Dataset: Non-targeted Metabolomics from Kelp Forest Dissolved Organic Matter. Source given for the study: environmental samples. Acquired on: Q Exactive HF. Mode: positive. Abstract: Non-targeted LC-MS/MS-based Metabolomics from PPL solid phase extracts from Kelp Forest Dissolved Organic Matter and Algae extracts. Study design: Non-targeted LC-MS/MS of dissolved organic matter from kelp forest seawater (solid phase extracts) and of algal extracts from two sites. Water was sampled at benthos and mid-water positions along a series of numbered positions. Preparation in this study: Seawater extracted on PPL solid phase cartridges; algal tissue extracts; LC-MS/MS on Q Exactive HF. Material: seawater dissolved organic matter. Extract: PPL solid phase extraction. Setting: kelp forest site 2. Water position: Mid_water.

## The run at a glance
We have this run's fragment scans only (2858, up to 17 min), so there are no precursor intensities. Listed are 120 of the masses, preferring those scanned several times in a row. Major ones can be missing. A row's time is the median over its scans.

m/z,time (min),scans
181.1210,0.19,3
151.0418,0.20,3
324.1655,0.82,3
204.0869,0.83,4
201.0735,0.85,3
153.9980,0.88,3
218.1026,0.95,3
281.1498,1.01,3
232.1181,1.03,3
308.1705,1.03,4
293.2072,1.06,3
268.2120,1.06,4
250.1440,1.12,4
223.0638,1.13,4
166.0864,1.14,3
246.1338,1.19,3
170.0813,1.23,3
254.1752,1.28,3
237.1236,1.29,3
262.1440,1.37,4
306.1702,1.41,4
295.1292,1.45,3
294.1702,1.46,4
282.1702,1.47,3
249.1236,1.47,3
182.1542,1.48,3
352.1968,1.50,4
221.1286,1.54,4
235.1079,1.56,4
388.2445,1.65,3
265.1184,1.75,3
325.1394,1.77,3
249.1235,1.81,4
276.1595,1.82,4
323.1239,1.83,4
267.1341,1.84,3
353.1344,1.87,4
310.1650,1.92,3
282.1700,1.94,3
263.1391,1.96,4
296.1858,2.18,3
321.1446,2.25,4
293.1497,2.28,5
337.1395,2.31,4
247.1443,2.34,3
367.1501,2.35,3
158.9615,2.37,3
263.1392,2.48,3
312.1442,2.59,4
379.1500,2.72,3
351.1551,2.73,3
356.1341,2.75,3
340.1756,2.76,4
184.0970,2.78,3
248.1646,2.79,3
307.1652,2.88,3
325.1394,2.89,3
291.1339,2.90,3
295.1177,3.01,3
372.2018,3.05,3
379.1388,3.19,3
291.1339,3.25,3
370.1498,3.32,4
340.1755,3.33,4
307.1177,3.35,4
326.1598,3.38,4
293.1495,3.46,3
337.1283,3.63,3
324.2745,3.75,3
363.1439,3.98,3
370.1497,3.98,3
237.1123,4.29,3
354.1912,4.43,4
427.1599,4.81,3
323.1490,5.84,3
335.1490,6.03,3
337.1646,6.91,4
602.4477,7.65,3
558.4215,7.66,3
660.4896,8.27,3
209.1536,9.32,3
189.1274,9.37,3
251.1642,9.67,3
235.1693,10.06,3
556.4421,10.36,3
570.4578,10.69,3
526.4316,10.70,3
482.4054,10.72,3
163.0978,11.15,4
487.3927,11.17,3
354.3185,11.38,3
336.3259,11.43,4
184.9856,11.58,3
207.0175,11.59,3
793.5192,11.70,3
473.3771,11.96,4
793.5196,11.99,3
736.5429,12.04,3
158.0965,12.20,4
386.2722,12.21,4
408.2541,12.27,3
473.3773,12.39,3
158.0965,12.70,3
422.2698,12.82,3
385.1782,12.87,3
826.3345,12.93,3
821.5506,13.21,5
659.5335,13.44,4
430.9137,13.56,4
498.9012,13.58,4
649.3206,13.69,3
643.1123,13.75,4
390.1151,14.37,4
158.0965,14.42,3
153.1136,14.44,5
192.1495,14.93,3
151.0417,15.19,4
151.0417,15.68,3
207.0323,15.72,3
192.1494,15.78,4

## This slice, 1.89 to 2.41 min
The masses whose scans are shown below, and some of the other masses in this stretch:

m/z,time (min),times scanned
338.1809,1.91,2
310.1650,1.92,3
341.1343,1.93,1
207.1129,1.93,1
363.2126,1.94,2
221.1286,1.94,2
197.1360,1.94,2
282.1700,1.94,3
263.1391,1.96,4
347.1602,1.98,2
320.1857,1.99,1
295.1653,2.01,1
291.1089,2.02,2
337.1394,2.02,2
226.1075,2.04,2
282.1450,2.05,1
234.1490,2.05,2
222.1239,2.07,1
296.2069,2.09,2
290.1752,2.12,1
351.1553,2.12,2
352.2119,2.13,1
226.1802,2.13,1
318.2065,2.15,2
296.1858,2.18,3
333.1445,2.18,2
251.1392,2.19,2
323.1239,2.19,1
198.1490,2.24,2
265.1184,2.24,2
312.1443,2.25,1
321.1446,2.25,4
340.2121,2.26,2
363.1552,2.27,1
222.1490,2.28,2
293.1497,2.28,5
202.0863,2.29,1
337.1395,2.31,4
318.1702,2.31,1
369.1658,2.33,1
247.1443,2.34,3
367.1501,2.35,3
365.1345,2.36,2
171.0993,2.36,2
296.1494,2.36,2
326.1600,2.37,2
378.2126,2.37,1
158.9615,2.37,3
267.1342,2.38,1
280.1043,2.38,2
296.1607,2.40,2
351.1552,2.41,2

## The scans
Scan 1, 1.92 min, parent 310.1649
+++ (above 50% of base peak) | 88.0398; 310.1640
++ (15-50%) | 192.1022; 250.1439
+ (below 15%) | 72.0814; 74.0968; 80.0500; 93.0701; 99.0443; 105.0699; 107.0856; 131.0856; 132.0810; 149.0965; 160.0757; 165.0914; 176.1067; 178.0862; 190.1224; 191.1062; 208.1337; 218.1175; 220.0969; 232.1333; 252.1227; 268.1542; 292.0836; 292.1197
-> The ion is C16H24NO5+.
Fragment ions:
- 310.1640: precursor
- 268.1542: C14H22NO4+
- 250.1439: C14H20NO3+
- 232.1333: C14H18NO2+
- 220.0969: C12H14NO3+
- 218.1175: C13H16NO2+
- 208.1337: C12H18NO2+
- 192.1022: C11H14NO2+
- 190.1224: C12H16NO+
- 178.0862: C10H12NO2+
- 176.1067: C11H14NO+
- 165.0914: C10H13O2+
- 160.0757: C10H10NO+
- 149.0965: C10H13O+
- 132.0810: C9H10N+
- 131.0856: C10H11+
- 107.0856: C8H11+
- 105.0699: C8H9+
- 99.0443: C5H7O2+
- 93.0701: C7H9+
- 88.0398: C3H6NO2+
- 80.0500: C5H6N+
- 74.0968: C4H12N+
- 72.0814: C4H10N+

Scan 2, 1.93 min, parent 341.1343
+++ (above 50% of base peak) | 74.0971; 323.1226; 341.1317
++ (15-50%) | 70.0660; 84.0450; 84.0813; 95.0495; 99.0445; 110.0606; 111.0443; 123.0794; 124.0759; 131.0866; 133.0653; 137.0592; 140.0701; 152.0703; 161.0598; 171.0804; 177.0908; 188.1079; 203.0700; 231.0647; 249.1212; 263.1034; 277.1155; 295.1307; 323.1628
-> The ion is C15H21N2O7+. This ion alone may not settle the call.
Fragment ions:
- 341.1317: precursor
- 295.1307: C14H19N2O5+
- 263.1034: C13H15N2O4+
- 203.0700: C12H11O3+
- 188.1079: C12H14NO+
- 177.0908: C11H13O2+
- 171.0804: C12H11O+
- 161.0598: C10H9O2+
- 152.0703: C8H10NO2+
- 140.0701: C7H10NO2+
- 137.0592: C8H9O2+
- 133.0653: C9H9O+
- 131.0866: C10H11+
- 124.0759: C7H10NO+
- 111.0443: C6H7O2+
- 110.0606: C6H8NO+
- 99.0445: C5H7O2+
- 95.0495: C6H7O+
- 84.0813: C5H10N+
- 84.0450: C4H6NO+
- 74.0971: C4H12N+
- 70.0660: C4H8N+

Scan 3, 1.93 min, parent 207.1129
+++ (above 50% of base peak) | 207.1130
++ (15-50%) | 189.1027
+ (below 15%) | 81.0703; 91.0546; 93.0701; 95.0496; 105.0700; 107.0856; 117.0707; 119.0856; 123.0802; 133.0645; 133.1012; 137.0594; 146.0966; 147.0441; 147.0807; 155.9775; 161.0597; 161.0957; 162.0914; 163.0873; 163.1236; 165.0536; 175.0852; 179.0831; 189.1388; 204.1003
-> The ion is C11H15N2O2+.
Fragment ions:
- 207.1130: precursor
- 189.1027: C11H13N2O+
- 163.1236: C10H15N2+
- 163.0873: C9H11N2O+
- 162.0914: C10H12NO+
- 161.0597: C10H9O2+
- 147.0807: C10H11O+
- 147.0441: C9H7O2+
- 146.0966: C10H12N+
- 137.0594: C8H9O2+
- 133.1012: C10H13+
- 133.0645: C9H9O+
- 123.0802: C8H11O+
- 119.0856: C9H11+
- 117.0707: C9H9+
- 107.0856: C8H11+
- 105.0700: C8H9+
- 95.0496: C6H7O+
- 93.0701: C7H9+
- 91.0546: C7H7+
- 81.0703: C6H9+

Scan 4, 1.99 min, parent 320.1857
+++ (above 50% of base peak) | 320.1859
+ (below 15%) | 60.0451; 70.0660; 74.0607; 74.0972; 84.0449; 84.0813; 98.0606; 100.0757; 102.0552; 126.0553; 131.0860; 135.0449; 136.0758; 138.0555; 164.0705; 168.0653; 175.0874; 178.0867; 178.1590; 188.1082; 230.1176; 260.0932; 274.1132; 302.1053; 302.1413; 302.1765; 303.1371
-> The ion is C18H26NO4+.
Fragment ions:
- 320.1859: precursor
- 302.1765: C18H24NO3+
- 230.1176: C14H16NO2+
- 188.1082: C12H14NO+
- 178.1590: C12H20N+
- 178.0867: C10H12NO2+
- 168.0653: C8H10NO3+
- 164.0705: C9H10NO2+
- 138.0555: C7H8NO2+
- 136.0758: C8H10NO+
- 135.0449: C8H7O2+
- 131.0860: C10H11+
- 126.0553: C6H8NO2+
- 102.0552: C4H8NO2+
- 100.0757: C5H10NO+
- 98.0606: C5H8NO+
- 84.0813: C5H10N+
- 84.0449: C4H6NO+
- 74.0972: C4H12N+
- 74.0607: C3H8NO+
- 70.0660: C4H8N+
- 60.0451: C2H6NO+
Possible structures for C18H27NO5 [M+H-H2O]+ (probability):
- Propanidid, CCCOC(=O)Cc1ccc(OCC(=O)N(CC)CC)c(OC)c1: 0.13
- other: 0.87

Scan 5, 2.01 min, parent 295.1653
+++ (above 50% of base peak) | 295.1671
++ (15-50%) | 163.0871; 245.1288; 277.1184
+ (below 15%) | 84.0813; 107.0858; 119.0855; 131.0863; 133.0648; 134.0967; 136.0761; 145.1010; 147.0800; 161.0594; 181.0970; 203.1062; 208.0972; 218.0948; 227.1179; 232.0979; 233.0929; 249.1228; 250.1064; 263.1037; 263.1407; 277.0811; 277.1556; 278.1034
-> The ion is C15H23N2O4+.
Fragment ions:
- 295.1671: precursor
- 277.1556: C15H21N2O3+
- 263.1407: C14H19N2O3+
- 245.1288: C14H17N2O2+
- 233.0929: C12H13N2O3+
- 232.0979: C13H14NO3+
- 227.1179: C14H15N2O+
- 218.0948: C13H14O3+•
- 208.0972: C11H14NO3+
- 181.0970: C9H13N2O2+
- 163.0871: C9H11N2O+
- 161.0594: C10H9O2+
- 147.0800: C10H11O+
- 145.1010: C11H13+
- 136.0761: C8H10NO+
- 134.0967: C9H12N+
- 133.0648: C9H9O+
- 131.0863: C10H11+
- 119.0855: C9H11+
- 107.0858: C8H11+
- 84.0813: C5H10N+

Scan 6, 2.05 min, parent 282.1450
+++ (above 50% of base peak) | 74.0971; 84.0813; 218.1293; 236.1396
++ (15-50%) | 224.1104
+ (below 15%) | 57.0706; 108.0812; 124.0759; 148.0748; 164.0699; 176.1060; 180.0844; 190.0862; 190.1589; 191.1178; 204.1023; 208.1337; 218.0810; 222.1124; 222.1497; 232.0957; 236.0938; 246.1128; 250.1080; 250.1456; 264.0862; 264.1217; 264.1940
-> Losses from the precursor: CH2O2 to 236.1396, CH2O2 + H2O to 218.1293. Candidate ion formulas, none certain: C13H20N3O4+, score 0.96. If right, neutral C13H19N3O4, [M+H]+. Under C13H20N3O4+: fragment formulas: 236.1396 C12H18N3O2+, 222.1124 C12H16NO3+, 218.1293 C12H16N3O+, 218.0810 C12H12NO3+, 208.1337 C12H18NO2+, 204.1023 C12H14NO2+, 191.1178 C11H15N2O+, 190.0862 C11H12NO2+, 108.0812 C7H10N+, 84.0813 C5H10N+, 74.0971 C4H12N+, 57.0706 C4H9+. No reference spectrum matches.

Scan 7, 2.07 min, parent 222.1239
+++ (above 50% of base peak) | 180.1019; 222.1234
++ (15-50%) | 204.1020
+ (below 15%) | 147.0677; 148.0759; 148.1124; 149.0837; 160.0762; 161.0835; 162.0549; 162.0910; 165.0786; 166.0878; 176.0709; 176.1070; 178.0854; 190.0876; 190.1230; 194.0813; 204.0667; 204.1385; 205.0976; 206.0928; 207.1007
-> Likely formula C11H15N3O2 ([M+H]+, ion C11H16N3O2+).
Fragment ions:
- 222.1234: precursor
- 207.1007: C10H13N3O2+•
- 206.0928: C10H12N3O2+
- 205.0976: C11H13N2O2+
- 180.1019: C10H14NO2+
- 165.0786: C9H11NO2+•
- 162.0910: C10H12NO+
- 149.0837: C9H11NO+•
- 148.0759: C9H10NO+
Possible structures for C11H15N3O2 [M+H]+ (probability):
- 7,8-dimethoxy-4,5-dihydro-1H-1,3-benzodiazepin-2-amine, COc1cc2c(cc1OC)NC(N)=NCC2: 0.43
- 5-(3,4-dimethoxyphenyl)-4,5-dihydro-1H-imidazol-2-amine, COc1ccc(C2CN=C(N)N2)cc1OC: 0.12
- 6,7-dimethoxy-N-methyl-3,4-dihydro-1H-quinazolin-2-imine, CN=C1NCc2cc(OC)c(OC)cc2N1: 0.03
- other: 0.42

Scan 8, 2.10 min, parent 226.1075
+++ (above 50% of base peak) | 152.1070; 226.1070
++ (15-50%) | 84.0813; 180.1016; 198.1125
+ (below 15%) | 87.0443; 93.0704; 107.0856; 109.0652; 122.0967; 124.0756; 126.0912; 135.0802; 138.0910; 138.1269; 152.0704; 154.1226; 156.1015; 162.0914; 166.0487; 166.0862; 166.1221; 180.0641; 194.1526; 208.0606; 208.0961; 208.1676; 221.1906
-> The ion is C11H16NO4+.
Fragment ions:
- 226.1070: precursor
- 198.1125: C10H16NO3+
- 180.1016: C10H14NO2+
- 166.0862: C9H12NO2+
- 162.0914: C10H12NO+
- 156.1015: C8H14NO2+
- 154.1226: C9H16NO+
- 152.1070: C9H14NO+
- 152.0704: C8H10NO2+
- 138.0910: C8H12NO+
- 135.0802: C9H11O+
- 126.0912: C7H12NO+
- 124.0756: C7H10NO+
- 122.0967: C8H12N+
- 109.0652: C7H9O+
- 107.0856: C8H11+
- 93.0704: C7H9+
- 87.0443: C4H7O2+
- 84.0813: C5H10N+

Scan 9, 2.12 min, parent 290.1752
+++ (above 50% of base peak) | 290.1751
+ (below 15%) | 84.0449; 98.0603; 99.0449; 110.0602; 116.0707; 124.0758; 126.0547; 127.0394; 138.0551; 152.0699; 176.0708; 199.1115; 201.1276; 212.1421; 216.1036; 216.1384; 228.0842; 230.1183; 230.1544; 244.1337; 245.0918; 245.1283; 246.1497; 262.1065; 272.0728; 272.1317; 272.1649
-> The ion is C17H24NO3+.
Fragment ions:
- 290.1751: precursor
- 272.1649: C17H22NO2+
- 246.1497: C15H20NO2+
- 244.1337: C15H18NO2+
- 230.1544: C15H20NO+
- 230.1183: C14H16NO2+
- 216.1384: C14H18NO+
- 216.1036: C13H14NO2+
- 201.1276: C14H17O+
- 199.1115: C14H15O+
- 176.0708: C10H10NO2+
- 138.0551: C7H8NO2+
- 127.0394: C6H7O3+
- 126.0547: C6H8NO2+
- 124.0758: C7H10NO+
- 116.0707: C5H10NO2+
- 110.0602: C6H8NO+
- 99.0449: C5H7O2+
- 98.0603: C5H8NO+
- 84.0449: C4H6NO+

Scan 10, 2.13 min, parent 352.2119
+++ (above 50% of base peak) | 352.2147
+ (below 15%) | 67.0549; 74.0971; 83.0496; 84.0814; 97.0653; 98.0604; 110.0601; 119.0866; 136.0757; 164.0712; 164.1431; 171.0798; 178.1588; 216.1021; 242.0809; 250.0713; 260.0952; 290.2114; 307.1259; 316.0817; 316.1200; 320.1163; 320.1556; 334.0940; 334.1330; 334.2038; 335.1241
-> The ion is C19H30NO5+.
Fragment ions:
- 352.2147: precursor
- 290.2114: C18H28NO2+
- 178.1588: C12H20N+
- 164.1431: C11H18N+
- 164.0712: C9H10NO2+
- 136.0757: C8H10NO+
- 119.0866: C9H11+
- 110.0601: C6H8NO+
- 98.0604: C5H8NO+
- 97.0653: C6H9O+
- 84.0814: C5H10N+
- 83.0496: C5H7O+
- 74.0971: C4H12N+
- 67.0549: C5H7+

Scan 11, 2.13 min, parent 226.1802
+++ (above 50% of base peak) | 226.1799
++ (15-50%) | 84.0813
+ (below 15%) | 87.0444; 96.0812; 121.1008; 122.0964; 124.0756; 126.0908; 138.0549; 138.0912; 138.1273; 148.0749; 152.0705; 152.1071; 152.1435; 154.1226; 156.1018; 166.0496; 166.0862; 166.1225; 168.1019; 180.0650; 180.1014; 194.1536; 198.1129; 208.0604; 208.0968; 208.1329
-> Likely formula C13H23NO2 ([M+H]+, ion C13H24NO2+).
Fragment ions:
- 226.1799: precursor
- 194.1536: C12H20NO+
- 168.1019: C9H14NO2+
- 166.1225: C10H16NO+
- 156.1018: C8H14NO2+
- 154.1226: C9H16NO+
- 152.1435: C10H18N+
- 152.1071: C9H14NO+
- 138.1273: C9H16N+
- 138.0912: C8H12NO+
- 126.0908: C7H12NO+
- 124.0756: C7H10NO+
- 122.0964: C8H12N+
- 121.1008: C9H13+
- 96.0812: C6H10N+
- 87.0444: C4H7O2+
- 84.0813: C5H10N+

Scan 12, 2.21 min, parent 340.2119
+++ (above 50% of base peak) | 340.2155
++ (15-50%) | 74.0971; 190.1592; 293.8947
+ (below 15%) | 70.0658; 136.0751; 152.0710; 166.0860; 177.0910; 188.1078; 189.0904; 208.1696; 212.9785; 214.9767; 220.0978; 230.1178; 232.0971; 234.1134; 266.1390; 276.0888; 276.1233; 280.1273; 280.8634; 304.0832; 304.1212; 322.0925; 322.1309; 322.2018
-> Losses from the precursor: H2O to 322.2018. By mass alone: 152.0710 C8H10NO2+, 74.0971 C4H12N+. No confident formula. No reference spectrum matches.

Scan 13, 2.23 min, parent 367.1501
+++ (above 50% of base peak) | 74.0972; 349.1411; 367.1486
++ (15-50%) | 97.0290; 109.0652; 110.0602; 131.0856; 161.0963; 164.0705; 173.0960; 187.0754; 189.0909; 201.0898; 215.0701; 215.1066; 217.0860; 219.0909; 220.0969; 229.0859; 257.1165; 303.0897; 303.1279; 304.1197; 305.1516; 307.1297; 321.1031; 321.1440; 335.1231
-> Losses from the precursor: H2O to 349.1411, C2H4O2 to 307.1297, C8H13NO5 to 164.0705. By mass alone: 161.0963 C11H13O+, 131.0856 C10H11+, 110.0602 C6H8NO+, 109.0652 C7H9O+, 97.0290 C5H5O2+. No confident formula. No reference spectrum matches.

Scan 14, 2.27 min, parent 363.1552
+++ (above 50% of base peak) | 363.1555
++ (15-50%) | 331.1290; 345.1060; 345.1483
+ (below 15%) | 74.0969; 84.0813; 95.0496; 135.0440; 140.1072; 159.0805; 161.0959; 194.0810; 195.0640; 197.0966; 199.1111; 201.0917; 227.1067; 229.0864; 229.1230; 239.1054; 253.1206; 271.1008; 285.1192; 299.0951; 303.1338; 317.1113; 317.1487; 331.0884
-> Tentative composition C18H23N2O6+.
Fragment ions:
- 363.1555: precursor
- 331.1290: C17H19N2O5+
- 229.1230: C15H17O2+
- 229.0864: C14H13O3+
- 227.1067: C15H15O2+
- 201.0917: C13H13O2+
- 197.0966: C14H13O+
- 194.0810: C10H12NO3+
- 161.0959: C11H13O+
- 159.0805: C11H11O+
- 140.1072: C8H14NO+
- 135.0440: C8H7O2+
- 95.0496: C6H7O+
- 84.0813: C5H10N+
- 74.0969: C4H12N+

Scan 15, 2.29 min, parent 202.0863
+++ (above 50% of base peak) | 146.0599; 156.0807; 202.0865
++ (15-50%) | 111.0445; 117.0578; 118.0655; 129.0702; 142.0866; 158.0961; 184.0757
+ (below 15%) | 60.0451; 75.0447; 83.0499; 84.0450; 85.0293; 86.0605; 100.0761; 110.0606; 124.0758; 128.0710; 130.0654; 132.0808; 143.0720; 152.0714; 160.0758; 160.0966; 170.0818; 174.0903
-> Losses from the precursor: H2O to 184.0757, CO2 to 158.0961, CH2O2 to 156.0807. By mass alone: 160.0758 C10H10NO+, 152.0714 C8H10NO2+, 132.0808 C9H10N+, 130.0654 C9H8N+, 129.0702 C10H9+, 124.0758 C7H10NO+, 118.0655 C8H8N+, 110.0606 C6H8NO+, 84.0450 C4H6NO+, 83.0499 C5H7O+, 75.0447 C3H7O2+. No confident formula. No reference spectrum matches.

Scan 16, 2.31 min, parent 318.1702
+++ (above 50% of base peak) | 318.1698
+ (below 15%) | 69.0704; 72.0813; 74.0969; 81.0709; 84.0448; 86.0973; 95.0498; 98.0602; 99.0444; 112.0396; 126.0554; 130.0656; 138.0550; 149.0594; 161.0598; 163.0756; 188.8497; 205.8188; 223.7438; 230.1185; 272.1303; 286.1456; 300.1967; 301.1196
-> Tentative composition C18H24NO4+.
Fragment ions:
- 318.1698: precursor
- 286.1456: C17H20NO3+
- 230.1185: C14H16NO2+
- 163.0756: C10H11O2+
- 161.0598: C10H9O2+
- 149.0594: C9H9O2+
- 138.0550: C7H8NO2+
- 130.0656: C9H8N+
- 126.0554: C6H8NO2+
- 112.0396: C5H6NO2+
- 99.0444: C5H7O2+
- 98.0602: C5H8NO+
- 95.0498: C6H7O+
- 86.0973: C5H12N+
- 84.0448: C4H6NO+
- 81.0709: C6H9+
- 74.0969: C4H12N+
- 72.0813: C4H10N+
- 69.0704: C5H9+

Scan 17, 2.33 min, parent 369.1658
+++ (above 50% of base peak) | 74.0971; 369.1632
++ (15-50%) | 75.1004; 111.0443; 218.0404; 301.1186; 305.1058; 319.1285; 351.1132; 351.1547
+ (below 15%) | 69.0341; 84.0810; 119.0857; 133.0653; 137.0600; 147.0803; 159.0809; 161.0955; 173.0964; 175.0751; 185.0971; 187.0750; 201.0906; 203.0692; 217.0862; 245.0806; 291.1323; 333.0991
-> By mass alone: 119.0857 C9H11+, 111.0443 C6H7O2+, 84.0810 C5H10N+, 74.0971 C4H12N+, 69.0341 C4H5O+. No confident formula. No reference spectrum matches.

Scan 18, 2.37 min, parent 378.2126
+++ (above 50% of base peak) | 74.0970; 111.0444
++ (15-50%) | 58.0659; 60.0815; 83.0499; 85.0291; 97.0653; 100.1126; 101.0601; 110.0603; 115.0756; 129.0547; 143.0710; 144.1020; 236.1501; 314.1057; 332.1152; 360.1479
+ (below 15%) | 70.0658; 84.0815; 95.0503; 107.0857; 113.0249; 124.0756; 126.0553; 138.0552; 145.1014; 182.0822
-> Candidate ion formulas, none certain: C17H32NO8+, score 0.72. Under C17H32NO8+: assigned ions: 236.1501 C10H22NO5+, 182.0822 C9H12NO3+, 145.1014 C11H13+, 143.0710 C7H11O3+, 129.0547 C6H9O3+, 115.0756 C6H11O2+, 111.0444 C6H7O2+, 107.0857 C8H11+, 101.0601 C5H9O2+, 97.0653 C6H9O+, 95.0503 C6H7O+, 85.0291 C4H5O2+, 83.0499 C5H7O+. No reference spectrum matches.

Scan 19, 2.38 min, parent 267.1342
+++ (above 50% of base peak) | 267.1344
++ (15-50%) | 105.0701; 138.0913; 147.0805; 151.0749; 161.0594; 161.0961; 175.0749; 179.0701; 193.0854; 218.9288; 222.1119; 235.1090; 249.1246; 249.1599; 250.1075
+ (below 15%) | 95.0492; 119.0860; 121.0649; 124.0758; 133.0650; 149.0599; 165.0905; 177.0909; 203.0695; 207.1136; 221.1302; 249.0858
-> Tentative composition C13H19N2O4+.
Fragment ions:
- 267.1344: precursor
- 250.1075: C13H16NO4+
- 249.1246: C13H17N2O3+
- 235.1090: C12H15N2O3+
- 207.1136: C11H15N2O2+
- 179.0701: C10H11O3+
- 177.0909: C11H13O2+
- 161.0961: C11H13O+
- 161.0594: C10H9O2+
- 151.0749: C9H11O2+
- 149.0599: C9H9O2+
- 147.0805: C10H11O+
- 138.0913: C8H12NO+
- 133.0650: C9H9O+
- 124.0758: C7H10NO+
- 121.0649: C8H9O+
- 119.0860: C9H11+
- 105.0701: C8H9+
- 95.0492: C6H7O+

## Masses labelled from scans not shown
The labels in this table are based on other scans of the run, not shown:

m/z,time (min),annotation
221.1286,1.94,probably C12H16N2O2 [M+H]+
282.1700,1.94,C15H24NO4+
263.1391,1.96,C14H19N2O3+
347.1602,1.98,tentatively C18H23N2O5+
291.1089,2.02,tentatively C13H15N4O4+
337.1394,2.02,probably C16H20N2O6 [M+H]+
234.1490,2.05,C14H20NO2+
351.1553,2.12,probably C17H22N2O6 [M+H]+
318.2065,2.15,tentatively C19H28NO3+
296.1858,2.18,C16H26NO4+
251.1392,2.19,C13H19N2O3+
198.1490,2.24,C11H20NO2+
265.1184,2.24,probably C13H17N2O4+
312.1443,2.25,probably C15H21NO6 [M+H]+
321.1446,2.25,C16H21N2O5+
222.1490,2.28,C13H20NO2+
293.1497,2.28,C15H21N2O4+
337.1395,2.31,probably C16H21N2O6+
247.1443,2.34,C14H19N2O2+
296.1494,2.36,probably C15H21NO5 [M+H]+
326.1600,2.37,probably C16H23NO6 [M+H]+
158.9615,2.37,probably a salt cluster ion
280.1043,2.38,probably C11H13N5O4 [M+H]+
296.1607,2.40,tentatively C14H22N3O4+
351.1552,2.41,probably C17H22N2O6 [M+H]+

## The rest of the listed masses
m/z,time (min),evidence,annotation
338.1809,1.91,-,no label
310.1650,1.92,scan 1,C16H24NO5+
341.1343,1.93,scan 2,probably C15H21N2O7+
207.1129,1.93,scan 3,C11H15N2O2+
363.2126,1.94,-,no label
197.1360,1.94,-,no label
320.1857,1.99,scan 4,C18H26NO4+
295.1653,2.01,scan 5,C15H23N2O4+
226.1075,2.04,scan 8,C11H16NO4+
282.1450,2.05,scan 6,no label
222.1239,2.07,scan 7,probably C11H15N3O2 [M+H]+
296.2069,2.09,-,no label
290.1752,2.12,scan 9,C17H24NO3+
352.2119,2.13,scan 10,C19H30NO5+
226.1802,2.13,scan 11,probably C13H23NO2 [M+H]+
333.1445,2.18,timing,probably [M+H-H2O]+ of the molecule that gives 351.1553 (C17H22N2O6)
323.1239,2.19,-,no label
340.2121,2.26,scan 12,no label
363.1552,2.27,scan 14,tentatively C18H23N2O6+
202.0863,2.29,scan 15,no label
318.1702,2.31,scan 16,tentatively C18H24NO4+
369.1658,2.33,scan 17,no label
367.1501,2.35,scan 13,no label
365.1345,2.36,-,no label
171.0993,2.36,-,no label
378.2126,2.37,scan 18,no label
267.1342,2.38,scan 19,tentatively C13H19N2O4+

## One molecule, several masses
- At 2.12 min, 2 masses probably come from one molecule, C17H22N2O6: 351.1553 [M+H]+ and 333.1445 [M+H-H2O]+.